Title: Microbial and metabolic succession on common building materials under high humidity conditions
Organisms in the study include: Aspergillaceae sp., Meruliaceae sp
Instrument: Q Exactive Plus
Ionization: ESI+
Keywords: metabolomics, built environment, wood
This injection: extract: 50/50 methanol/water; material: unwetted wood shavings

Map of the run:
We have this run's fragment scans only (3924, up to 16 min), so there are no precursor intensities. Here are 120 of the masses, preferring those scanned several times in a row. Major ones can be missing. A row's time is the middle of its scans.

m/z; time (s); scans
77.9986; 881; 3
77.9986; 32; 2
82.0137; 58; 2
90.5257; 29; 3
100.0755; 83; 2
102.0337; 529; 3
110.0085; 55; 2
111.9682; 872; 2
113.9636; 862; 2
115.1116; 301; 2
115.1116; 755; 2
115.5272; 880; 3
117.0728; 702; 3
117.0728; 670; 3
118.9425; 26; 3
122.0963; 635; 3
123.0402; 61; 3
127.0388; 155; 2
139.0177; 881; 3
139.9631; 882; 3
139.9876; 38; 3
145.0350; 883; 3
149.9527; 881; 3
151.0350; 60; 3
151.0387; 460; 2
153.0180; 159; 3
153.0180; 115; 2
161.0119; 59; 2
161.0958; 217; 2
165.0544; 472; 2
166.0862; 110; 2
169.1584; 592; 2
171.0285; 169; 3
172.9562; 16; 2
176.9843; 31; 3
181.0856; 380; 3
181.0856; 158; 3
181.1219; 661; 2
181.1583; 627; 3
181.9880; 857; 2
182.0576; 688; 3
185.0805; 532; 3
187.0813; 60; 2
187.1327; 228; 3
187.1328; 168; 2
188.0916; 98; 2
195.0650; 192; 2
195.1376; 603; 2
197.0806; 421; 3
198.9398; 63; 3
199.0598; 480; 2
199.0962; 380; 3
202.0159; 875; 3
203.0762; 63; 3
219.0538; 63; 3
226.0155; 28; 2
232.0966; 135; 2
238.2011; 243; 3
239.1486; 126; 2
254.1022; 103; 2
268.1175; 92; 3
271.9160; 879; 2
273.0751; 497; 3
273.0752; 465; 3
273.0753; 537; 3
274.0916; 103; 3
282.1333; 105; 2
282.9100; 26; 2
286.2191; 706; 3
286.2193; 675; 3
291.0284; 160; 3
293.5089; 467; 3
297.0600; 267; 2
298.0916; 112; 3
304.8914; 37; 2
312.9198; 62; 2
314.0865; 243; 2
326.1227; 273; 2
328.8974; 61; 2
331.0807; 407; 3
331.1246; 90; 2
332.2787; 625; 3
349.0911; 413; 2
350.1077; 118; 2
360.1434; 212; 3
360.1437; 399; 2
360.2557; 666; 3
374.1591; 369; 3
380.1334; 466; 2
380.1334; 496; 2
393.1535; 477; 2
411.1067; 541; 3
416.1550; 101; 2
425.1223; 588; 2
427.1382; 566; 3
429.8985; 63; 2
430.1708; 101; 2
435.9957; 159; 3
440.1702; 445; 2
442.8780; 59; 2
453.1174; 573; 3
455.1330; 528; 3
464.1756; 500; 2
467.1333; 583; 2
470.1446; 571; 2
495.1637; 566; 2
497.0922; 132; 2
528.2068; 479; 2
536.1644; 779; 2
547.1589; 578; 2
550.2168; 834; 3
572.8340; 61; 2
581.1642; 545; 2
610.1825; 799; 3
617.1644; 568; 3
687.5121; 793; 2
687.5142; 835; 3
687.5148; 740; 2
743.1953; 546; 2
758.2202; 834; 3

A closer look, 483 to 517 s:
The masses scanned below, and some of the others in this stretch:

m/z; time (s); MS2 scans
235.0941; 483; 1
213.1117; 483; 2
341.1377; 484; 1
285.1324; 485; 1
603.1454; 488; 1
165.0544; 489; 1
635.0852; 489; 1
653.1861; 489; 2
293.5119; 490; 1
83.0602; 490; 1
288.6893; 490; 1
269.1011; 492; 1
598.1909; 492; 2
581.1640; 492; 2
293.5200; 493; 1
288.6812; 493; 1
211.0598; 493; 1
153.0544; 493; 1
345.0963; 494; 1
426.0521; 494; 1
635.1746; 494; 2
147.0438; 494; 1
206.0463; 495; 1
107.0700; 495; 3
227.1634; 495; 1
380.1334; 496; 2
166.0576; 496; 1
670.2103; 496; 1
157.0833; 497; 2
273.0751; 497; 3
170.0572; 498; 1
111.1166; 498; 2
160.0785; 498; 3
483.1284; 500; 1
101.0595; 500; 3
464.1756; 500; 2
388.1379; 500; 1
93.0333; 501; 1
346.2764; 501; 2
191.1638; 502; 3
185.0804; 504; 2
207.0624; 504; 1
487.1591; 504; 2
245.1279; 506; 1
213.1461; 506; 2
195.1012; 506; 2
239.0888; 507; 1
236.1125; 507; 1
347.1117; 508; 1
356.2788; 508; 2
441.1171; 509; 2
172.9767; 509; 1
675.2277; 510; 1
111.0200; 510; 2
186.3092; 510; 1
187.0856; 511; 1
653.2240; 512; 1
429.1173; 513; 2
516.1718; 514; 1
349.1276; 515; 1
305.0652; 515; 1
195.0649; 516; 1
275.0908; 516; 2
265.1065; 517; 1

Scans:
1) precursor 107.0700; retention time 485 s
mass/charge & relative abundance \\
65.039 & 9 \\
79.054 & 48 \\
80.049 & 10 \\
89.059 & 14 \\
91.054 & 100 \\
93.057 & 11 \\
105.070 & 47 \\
Composition C4H11O3+; not identified further. Some main peaks are unassigned, so the spectrum may be mixed.

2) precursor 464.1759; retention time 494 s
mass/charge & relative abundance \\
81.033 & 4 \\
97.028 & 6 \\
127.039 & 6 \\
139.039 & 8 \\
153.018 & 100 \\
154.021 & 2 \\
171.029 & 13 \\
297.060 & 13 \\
Ion C19H30NO12+, likely [M+NH4]+ of C19H26O12; structure open.
Peak formulas, by exact mass:
- 171.029 C7H7O5+
- 153.018 C7H5O4+
- 139.039 C7H7O3+
- 127.039 C6H7O3+
- 97.028 C5H5O2+

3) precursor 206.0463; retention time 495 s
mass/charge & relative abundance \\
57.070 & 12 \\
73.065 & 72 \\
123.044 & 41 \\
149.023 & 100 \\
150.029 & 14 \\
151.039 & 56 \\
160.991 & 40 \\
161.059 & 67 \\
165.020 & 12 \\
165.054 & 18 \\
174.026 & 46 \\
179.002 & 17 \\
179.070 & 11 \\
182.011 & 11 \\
Small ions: 123.044 C7H7O2+, 73.065 C4H9O+. No confident formula. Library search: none.

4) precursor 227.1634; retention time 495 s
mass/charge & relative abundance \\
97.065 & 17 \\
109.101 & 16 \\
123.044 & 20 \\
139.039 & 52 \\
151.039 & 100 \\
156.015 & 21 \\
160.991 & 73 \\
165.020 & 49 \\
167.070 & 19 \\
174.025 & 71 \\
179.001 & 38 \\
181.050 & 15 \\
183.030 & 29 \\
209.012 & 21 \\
Ion C13H23O3+, likely [M+H]+ of C13H22O3; structure open. Some main peaks are unassigned, so the spectrum may be mixed.

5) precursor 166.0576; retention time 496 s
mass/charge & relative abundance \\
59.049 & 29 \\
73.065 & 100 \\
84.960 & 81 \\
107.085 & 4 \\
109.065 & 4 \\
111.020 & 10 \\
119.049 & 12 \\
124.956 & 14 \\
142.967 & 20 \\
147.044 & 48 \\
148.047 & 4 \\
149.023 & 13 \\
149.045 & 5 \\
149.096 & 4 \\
Composition C9H9O3+; not identified further. The selected precursor is its M+1 isotope peak.

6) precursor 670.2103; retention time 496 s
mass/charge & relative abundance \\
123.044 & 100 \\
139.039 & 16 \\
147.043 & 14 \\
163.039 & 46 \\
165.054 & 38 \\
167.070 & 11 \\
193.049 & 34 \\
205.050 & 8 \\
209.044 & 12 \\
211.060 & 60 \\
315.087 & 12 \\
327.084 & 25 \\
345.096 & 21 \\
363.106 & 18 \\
Small ions: 167.070 C9H11O3+, 139.039 C7H7O3+, 123.044 C7H7O2+. Ranked ion formulas (unconfirmed): C28H36N3O16+, score 0.11. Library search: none.

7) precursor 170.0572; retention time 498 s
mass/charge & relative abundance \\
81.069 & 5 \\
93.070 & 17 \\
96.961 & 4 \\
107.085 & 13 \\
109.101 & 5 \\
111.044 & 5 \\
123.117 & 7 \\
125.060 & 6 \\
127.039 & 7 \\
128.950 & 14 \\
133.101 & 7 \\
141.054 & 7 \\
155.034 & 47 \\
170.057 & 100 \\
Small ions: 141.054 C7H9O3+, 127.039 C6H7O3+, 125.060 C7H9O2+, 111.044 C6H7O2+, 93.070 C7H9+. No confident formula. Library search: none.

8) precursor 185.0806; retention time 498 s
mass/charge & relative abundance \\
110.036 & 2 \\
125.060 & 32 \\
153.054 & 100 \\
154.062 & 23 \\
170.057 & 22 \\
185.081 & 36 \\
Putatively 3,4,5-Trimethoxyphenol (C9H12O4, [M+H]+): COc1cc(O)cc(OC)c1OC. Class: Benzenoids / Phenols.
Peak formulas, by exact mass:
- 185.081 precursor
- 170.057 C8H10O4+•
- 154.062 C8H10O3+•
- 153.054 C8H9O3+
- 125.060 C7H9O2+

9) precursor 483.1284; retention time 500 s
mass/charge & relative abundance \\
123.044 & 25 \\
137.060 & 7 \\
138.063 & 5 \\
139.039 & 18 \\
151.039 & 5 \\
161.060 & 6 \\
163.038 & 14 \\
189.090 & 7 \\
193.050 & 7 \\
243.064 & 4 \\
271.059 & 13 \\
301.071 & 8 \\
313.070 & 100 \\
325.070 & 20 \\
Ranked ion formulas (unconfirmed): C25H23O10+, score 0.89. Assuming C25H23O10+: assigned ions: 325.070 C18H13O6+, 313.070 C17H13O6+, 301.071 C16H13O6+, 271.059 C15H11O5+, 243.064 C14H11O4+, 193.050 C10H9O4+, 189.090 C12H13O2+, 163.038 C9H7O3+, 161.060 C10H9O2+, 151.039 C8H7O3+, 139.039 C7H7O3+, 137.060 C8H9O2+, 123.044 C7H7O2+. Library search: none.

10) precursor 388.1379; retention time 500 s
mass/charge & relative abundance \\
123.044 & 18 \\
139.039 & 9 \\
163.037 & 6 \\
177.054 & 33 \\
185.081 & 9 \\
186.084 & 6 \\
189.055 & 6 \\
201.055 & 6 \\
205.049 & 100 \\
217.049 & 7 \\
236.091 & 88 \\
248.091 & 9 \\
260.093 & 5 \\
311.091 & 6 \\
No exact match. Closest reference: Puerins I-IV, CCN1C(=O)CCC1c1c(O)cc(O)c2c1OC(c1ccc(O)c(O)c1)C(O)C2 ([M+H]+ 402.1547), shifted by -14.0157 (-CH2). That gives C20H21NO7 ([M+H]+). The formula is firmer than the structure.
Peak formulas, by exact mass:
- 311.091 C18H15O5+
- 248.091 C13H14NO4+
- 236.091 C12H14NO4+
- 205.049 C11H9O4+
- 189.055 C11H9O3+
- 177.054 C10H9O3+
- 123.044 C7H7O2+

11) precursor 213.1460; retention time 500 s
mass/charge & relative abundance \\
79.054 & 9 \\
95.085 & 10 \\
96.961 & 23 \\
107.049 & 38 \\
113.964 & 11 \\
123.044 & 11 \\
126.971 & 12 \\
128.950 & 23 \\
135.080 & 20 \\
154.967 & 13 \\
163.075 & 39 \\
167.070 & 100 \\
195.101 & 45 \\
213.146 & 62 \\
Composition C10H22NaO3+; not identified further. Another ion of the same compound would help confirm this. Some main peaks are unassigned, so the spectrum may be mixed.

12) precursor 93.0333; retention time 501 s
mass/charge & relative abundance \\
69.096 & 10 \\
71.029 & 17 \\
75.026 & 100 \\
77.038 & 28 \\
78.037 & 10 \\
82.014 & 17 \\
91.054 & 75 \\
Best ion formula, uncertain: C6H5O+. Another ion of the same compound would help confirm this.

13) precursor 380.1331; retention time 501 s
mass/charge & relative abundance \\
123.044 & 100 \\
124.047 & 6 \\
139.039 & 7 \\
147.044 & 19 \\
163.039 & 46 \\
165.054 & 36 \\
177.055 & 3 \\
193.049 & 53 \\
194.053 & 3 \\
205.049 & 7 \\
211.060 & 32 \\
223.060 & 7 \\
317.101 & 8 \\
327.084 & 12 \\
Ion C18H22NO8+, likely [M+NH4]+ of C18H18O8; structure open. Class: Flavonoids.
Peak formulas, by exact mass:
- 317.101 C17H17O6+
- 223.060 C11H11O5+
- 211.060 C10H11O5+
- 205.049 C11H9O4+
- 193.049 C10H9O4+
- 165.054 C9H9O3+
- 163.039 C9H7O3+
- 147.044 C9H7O2+
- 139.039 C7H7O3+
- 123.044 C7H7O2+

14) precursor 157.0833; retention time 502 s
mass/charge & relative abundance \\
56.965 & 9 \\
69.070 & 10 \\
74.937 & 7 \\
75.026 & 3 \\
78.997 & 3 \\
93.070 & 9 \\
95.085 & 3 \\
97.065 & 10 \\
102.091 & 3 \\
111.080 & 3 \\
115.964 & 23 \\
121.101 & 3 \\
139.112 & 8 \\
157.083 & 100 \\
Composition C6H14NaO3+; not identified further. Another ion of the same compound would help confirm this.

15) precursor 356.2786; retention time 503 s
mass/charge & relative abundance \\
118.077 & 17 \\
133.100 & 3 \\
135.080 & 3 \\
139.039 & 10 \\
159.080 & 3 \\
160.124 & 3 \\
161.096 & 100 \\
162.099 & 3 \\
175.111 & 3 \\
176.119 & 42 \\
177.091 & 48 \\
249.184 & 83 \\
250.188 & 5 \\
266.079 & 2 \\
[M+NH4]+ of C20H34O4; best candidate, uncertain: 1,4-bis(2-tert-butylperoxypropan-2-yl)benzene, CC(C)(C)OOC(C)(C)c1ccc(C(C)(C)OOC(C)(C)C)cc1.
Peak formulas, by exact mass:
- 177.091 C11H13O2+
- 176.119 C12H16O+•
- 161.096 C11H13O+
- 139.039 C7H7O3+
- 118.077 C9H10+•
Chance of each structure for C20H34O4 [M+NH4]+:
- 0.57 1,4-bis(2-tert-butylperoxypropan-2-yl)benzene, CC(C)(C)OOC(C)(C)c1ccc(C(C)(C)OOC(C)(C)C)cc1
- 0.43 something else

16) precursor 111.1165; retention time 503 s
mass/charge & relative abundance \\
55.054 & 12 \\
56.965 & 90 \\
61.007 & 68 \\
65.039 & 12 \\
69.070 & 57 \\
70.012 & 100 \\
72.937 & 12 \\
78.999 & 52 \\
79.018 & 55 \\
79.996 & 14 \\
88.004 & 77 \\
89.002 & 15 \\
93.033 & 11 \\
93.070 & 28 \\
Best ion formula, uncertain: C8H15+. May be an in-source fragment. Some main peaks are unassigned, so the spectrum may be mixed.

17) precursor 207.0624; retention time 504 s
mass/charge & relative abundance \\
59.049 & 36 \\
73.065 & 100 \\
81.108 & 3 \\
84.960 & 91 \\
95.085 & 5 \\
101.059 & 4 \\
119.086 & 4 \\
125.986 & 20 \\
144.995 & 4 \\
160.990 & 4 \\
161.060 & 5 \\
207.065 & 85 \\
Elutes with scan 8, and the two masses fit one molecule, C9H12O4, as [M+H]+ there and [M+Na]+ here. Without that clue: Small ions: 95.085 C7H11+, 73.065 C4H9O+, 59.049 C3H7O+. No confident formula. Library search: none.

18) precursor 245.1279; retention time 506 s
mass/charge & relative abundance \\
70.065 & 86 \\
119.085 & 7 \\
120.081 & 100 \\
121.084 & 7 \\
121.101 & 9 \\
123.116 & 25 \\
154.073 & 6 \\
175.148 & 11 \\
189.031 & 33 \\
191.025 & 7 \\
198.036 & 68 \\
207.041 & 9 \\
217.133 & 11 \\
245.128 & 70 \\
Ion C14H17N2O2+, likely [M+H]+ of C14H16N2O2; structure open. Class: Carboxylic acids and derivatives.
Peak formulas, by exact mass:
- 245.128 precursor
- 217.133 C13H17N2O+
- 121.101 C9H13+
- 120.081 C8H10N+
- 119.085 C9H11+
- 70.065 C4H8N+
Chance of each structure for C14H16N2O2 [M+H]+:
- 0.43 cyclo(L-Phe-D-Pro), O=C1NC(Cc2ccccc2)C(=O)N2CCCC12
- 0.57 something else

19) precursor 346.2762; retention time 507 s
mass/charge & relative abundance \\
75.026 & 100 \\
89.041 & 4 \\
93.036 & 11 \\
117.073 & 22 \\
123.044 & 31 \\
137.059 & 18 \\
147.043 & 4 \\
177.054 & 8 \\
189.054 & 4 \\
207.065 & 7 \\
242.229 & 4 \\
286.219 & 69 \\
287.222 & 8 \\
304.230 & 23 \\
Mass differences fit C3H6 to 304.230. Small ions: 123.044 C7H7O2+. Ranked ion formulas (unconfirmed): C19H40NO2S+, score 0.13. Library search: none.

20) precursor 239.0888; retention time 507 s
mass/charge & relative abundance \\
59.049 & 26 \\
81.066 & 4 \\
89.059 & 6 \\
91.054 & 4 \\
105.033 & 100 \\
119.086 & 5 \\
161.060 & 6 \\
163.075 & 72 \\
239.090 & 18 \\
[M+Na]+ of C10H16O5; best candidate, uncertain: Lactone G (AA-DEG), O=C1CCCCC(=O)OCCOCCO1. Another ion of the same compound would help confirm this.
Peak formulas, by exact mass:
- 239.090 precursor
- 163.075 C10H11O2+
- 161.060 C10H9O2+
- 119.086 C9H11+
- 105.033 C7H5O+
- 91.054 C7H7+
- 89.059 C4H9O2+
- 59.049 C3H7O+

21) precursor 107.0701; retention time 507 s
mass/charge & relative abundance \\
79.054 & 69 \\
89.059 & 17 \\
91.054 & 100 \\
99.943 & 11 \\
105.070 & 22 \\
Composition C4H11O3+; not identified further. Some main peaks are unassigned, so the spectrum may be mixed.

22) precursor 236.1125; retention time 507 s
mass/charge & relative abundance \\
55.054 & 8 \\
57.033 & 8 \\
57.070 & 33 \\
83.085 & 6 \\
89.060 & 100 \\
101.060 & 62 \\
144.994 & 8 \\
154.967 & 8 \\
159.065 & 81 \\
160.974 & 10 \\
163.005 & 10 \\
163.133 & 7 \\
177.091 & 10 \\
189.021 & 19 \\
Ion C9H18NO6+, likely [M+NH4]+ of C9H14O6; structure open.
Peak formulas, by exact mass:
- 159.065 C7H11O4+
- 101.060 C5H9O2+
- 89.060 C4H9O2+
- 83.085 C6H11+
- 57.070 C4H9+
- 57.033 C3H5O+
- 55.054 C4H7+
Chance of each structure for C9H14O6 [M+NH4]+:
- 0.11 triacetin, CC(=O)OCC(COC(C)=O)OC(C)=O
- 0.07 1,1-diacetyloxypropan-2-yl acetate, CC(=O)OC(C)C(OC(C)=O)OC(C)=O
- 0.82 something else

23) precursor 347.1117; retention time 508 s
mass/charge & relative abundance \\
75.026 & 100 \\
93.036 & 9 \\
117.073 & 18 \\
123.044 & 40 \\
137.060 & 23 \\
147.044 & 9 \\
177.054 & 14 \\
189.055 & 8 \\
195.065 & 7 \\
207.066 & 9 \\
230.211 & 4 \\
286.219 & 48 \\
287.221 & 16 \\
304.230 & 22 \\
Ion C18H19O7+, likely [M+H]+ of C18H18O7; structure open. Some main peaks are unassigned, so the spectrum may be mixed.

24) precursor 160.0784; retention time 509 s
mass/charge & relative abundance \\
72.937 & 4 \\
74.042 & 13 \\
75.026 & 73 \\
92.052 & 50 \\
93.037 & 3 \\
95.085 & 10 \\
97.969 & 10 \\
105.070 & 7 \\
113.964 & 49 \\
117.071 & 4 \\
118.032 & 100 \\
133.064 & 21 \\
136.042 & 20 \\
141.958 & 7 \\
Mass differences fit C3H6 to 118.032. Small ions: 95.085 C7H11+. Ranked ion formulas (unconfirmed): C7H14NOS+, score 0.34. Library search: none.

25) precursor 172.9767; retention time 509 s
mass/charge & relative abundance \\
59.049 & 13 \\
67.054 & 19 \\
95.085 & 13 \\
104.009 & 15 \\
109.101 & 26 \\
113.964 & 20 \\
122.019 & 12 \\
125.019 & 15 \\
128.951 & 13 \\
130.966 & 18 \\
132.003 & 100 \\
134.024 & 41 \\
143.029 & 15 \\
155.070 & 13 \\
Likely inorganic or metal-containing ion.

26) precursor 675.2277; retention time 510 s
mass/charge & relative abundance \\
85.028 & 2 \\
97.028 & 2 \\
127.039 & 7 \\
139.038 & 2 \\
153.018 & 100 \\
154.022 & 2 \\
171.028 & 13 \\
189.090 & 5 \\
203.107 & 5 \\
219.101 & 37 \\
Composition C33H39O15+; not identified further. Class: Lignan glycosides.
Peak formulas, by exact mass:
- 219.101 C13H15O3+
- 203.107 C13H15O2+
- 189.090 C12H13O2+
- 171.028 C7H7O5+
- 153.018 C7H5O4+
- 127.039 C6H7O3+

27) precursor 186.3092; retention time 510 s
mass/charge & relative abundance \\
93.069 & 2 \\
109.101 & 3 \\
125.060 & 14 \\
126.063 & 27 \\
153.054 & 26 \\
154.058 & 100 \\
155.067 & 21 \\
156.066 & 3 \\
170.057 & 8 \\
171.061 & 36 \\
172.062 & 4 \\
No confident formula. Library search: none.

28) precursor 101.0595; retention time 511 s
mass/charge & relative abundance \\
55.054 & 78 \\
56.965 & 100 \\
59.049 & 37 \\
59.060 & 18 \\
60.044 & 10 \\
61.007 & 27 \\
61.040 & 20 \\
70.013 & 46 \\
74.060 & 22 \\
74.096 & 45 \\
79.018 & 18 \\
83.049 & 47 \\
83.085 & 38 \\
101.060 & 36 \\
Ion C5H9O2+, likely [M+H]+ of C5H8O2; structure open.

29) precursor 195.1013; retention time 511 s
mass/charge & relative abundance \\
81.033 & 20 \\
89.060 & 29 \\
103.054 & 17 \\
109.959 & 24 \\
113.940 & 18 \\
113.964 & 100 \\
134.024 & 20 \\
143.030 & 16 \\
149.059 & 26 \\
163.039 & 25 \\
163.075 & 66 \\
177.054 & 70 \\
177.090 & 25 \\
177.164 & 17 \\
Ion C11H15O3+, likely [M+H]+ of C11H14O3; structure open.

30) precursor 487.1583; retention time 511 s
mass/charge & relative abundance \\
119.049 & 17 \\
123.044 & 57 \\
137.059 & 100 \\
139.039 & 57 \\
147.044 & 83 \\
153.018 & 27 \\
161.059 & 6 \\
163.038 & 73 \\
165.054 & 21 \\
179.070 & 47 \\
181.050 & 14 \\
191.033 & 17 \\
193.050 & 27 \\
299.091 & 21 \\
Ion C25H27O10+, likely [M+H]+ of C25H26O10; structure open. Class: Flavonoids.
Peak formulas, by exact mass:
- 299.091 C17H15O5+
- 193.050 C10H9O4+
- 191.033 C10H7O4+
- 181.050 C9H9O4+
- 179.070 C10H11O3+
- 165.054 C9H9O3+
- 163.038 C9H7O3+
- 161.059 C10H9O2+
- 153.018 C7H5O4+
- 147.044 C9H7O2+
- 139.039 C7H7O3+
- 137.059 C8H9O2+
- 123.044 C7H7O2+
- 119.049 C8H7O+

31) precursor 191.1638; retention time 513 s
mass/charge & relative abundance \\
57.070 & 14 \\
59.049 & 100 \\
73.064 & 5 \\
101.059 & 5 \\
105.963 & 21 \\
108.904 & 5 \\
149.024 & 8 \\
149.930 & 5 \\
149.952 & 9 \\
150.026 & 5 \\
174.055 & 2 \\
Ion C10H23O3+, likely [M+H]+ of C10H22O3; structure open. Class: Organooxygen compounds.
Peak formulas, by exact mass:
- 101.059 C5H9O2+
- 73.064 C4H9O+
- 59.049 C3H7O+
- 57.070 C4H9+
Chance of each structure for C10H22O3 [M+H]+:
- 0.20 1-(1-butoxypropan-2-yloxy)propan-2-ol, CCCCOCC(C)OCC(C)O
- 0.04 2-(2-butoxypropoxy)propan-1-ol, CCCCOC(C)COC(C)CO
- 0.76 something else

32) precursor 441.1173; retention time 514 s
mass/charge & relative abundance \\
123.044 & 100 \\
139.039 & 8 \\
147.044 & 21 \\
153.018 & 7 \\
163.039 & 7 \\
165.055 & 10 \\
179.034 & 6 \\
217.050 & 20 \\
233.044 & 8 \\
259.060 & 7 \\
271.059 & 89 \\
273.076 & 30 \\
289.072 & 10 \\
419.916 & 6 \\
Ion C23H21O9+, likely [M+H]+ of C23H20O9; structure open.
Peak formulas, by exact mass:
- 273.076 C15H13O5+
- 271.059 C15H11O5+
- 259.060 C14H11O5+
- 233.044 C12H9O5+
- 217.050 C12H9O4+
- 179.034 C9H7O4+
- 165.055 C9H9O3+
- 163.039 C9H7O3+
- 153.018 C7H5O4+
- 147.044 C9H7O2+
- 139.039 C7H7O3+
- 123.044 C7H7O2+

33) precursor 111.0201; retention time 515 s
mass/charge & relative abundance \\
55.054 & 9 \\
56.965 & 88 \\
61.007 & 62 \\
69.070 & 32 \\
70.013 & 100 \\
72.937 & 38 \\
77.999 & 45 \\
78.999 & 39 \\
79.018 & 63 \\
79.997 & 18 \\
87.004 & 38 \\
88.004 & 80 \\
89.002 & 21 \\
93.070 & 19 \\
No confident formula. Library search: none.

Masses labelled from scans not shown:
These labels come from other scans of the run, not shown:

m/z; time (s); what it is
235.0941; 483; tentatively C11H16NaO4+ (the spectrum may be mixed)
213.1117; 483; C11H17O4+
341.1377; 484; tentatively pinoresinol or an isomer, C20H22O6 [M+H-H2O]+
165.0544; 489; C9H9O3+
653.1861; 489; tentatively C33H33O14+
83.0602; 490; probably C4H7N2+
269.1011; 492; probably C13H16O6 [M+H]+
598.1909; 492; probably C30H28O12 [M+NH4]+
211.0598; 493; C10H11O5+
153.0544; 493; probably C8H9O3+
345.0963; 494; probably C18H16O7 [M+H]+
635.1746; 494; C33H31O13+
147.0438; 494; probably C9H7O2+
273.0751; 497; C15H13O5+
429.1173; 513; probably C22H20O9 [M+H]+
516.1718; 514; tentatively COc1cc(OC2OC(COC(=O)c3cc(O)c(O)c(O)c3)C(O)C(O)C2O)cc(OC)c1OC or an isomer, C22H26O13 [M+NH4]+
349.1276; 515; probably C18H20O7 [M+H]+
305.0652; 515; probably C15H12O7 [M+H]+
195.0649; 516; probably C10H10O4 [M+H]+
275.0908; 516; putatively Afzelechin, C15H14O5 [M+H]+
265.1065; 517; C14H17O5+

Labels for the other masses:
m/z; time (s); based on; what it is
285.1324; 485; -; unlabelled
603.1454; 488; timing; probably [M+Na]+ of the molecule that gives 598.1909 (C30H28O12)
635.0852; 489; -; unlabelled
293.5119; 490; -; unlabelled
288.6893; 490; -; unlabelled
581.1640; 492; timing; probably [M+H]+ of the molecule that gives 598.1909 (C30H28O12)
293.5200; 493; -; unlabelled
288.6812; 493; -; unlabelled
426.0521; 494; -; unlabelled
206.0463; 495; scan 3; unlabelled
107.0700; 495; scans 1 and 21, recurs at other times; probably C4H11O3+ (the spectrum may be mixed) (perhaps background, or a peak's tail)
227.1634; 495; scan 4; probably C13H22O3 [M+H]+ (the spectrum may be mixed)
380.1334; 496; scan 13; probably C18H18O8 [M+NH4]+
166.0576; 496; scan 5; perhaps an isotope peak of C9H9O3+
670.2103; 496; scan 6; unlabelled
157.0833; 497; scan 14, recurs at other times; probably C6H14NaO3+ (perhaps background, or a peak's tail)
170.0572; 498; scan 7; unlabelled
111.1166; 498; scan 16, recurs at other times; tentatively C8H15+ (the spectrum may be mixed) (perhaps background, or a peak's tail)
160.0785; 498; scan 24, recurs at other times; unlabelled (perhaps background, or a peak's tail)
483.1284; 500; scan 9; unlabelled
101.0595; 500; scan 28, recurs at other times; probably C5H8O2 [M+H]+ (perhaps background, or a peak's tail)
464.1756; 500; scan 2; probably C19H26O12 [M+NH4]+
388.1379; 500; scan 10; probably C20H21NO7 [M+H]+
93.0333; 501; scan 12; tentatively C6H5O+
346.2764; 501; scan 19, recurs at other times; unlabelled (perhaps background, or a peak's tail)
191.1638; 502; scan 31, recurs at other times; probably C10H22O3 [M+H]+ (perhaps background, or a peak's tail)
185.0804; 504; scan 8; putatively 3,4,5-Trimethoxyphenol, C9H12O4 [M+H]+
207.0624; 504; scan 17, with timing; probably [M+Na]+ of the molecule that gives 185.0804 (putatively 3,4,5-Trimethoxyphenol)
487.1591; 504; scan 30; probably C25H26O10 [M+H]+
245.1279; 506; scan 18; probably C14H16N2O2 [M+H]+
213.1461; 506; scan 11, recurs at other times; probably C10H22NaO3+ (the spectrum may be mixed) (perhaps background, or a peak's tail)
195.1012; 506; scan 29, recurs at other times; probably C11H14O3 [M+H]+ (perhaps background, or a peak's tail)
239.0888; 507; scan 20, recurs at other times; tentatively Lactone G (AA-DEG), C10H16O5 [M+Na]+, usually a lab contaminant (perhaps background, or a peak's tail)
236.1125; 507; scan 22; probably C9H14O6 [M+NH4]+
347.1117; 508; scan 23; probably C18H18O7 [M+H]+ (the spectrum may be mixed)
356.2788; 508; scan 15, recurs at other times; tentatively 1,4-bis(2-tert-butylperoxypropan-2-yl)benzene, C20H34O4 [M+NH4]+, usually a lab contaminant (perhaps background, or a peak's tail)
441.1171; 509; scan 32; probably C23H20O9 [M+H]+
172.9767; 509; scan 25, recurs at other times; probably an inorganic or metal-containing ion (perhaps background, or a peak's tail)
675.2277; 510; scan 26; C33H39O15+
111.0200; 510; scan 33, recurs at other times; unlabelled (perhaps background, or a peak's tail)
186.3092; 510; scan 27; unlabelled
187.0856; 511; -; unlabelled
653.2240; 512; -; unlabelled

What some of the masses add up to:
- At 492 s, 3 masses probably come from one molecule, C30H28O12: 598.1909 [M+NH4]+, 581.1640 [M+H]+ and 603.1454 [M+Na]+.
- At 504 s, 2 masses probably come from one molecule, putatively 3,4,5-Trimethoxyphenol (C9H12O4): 185.0804 [M+H]+ and 207.0624 [M+Na]+.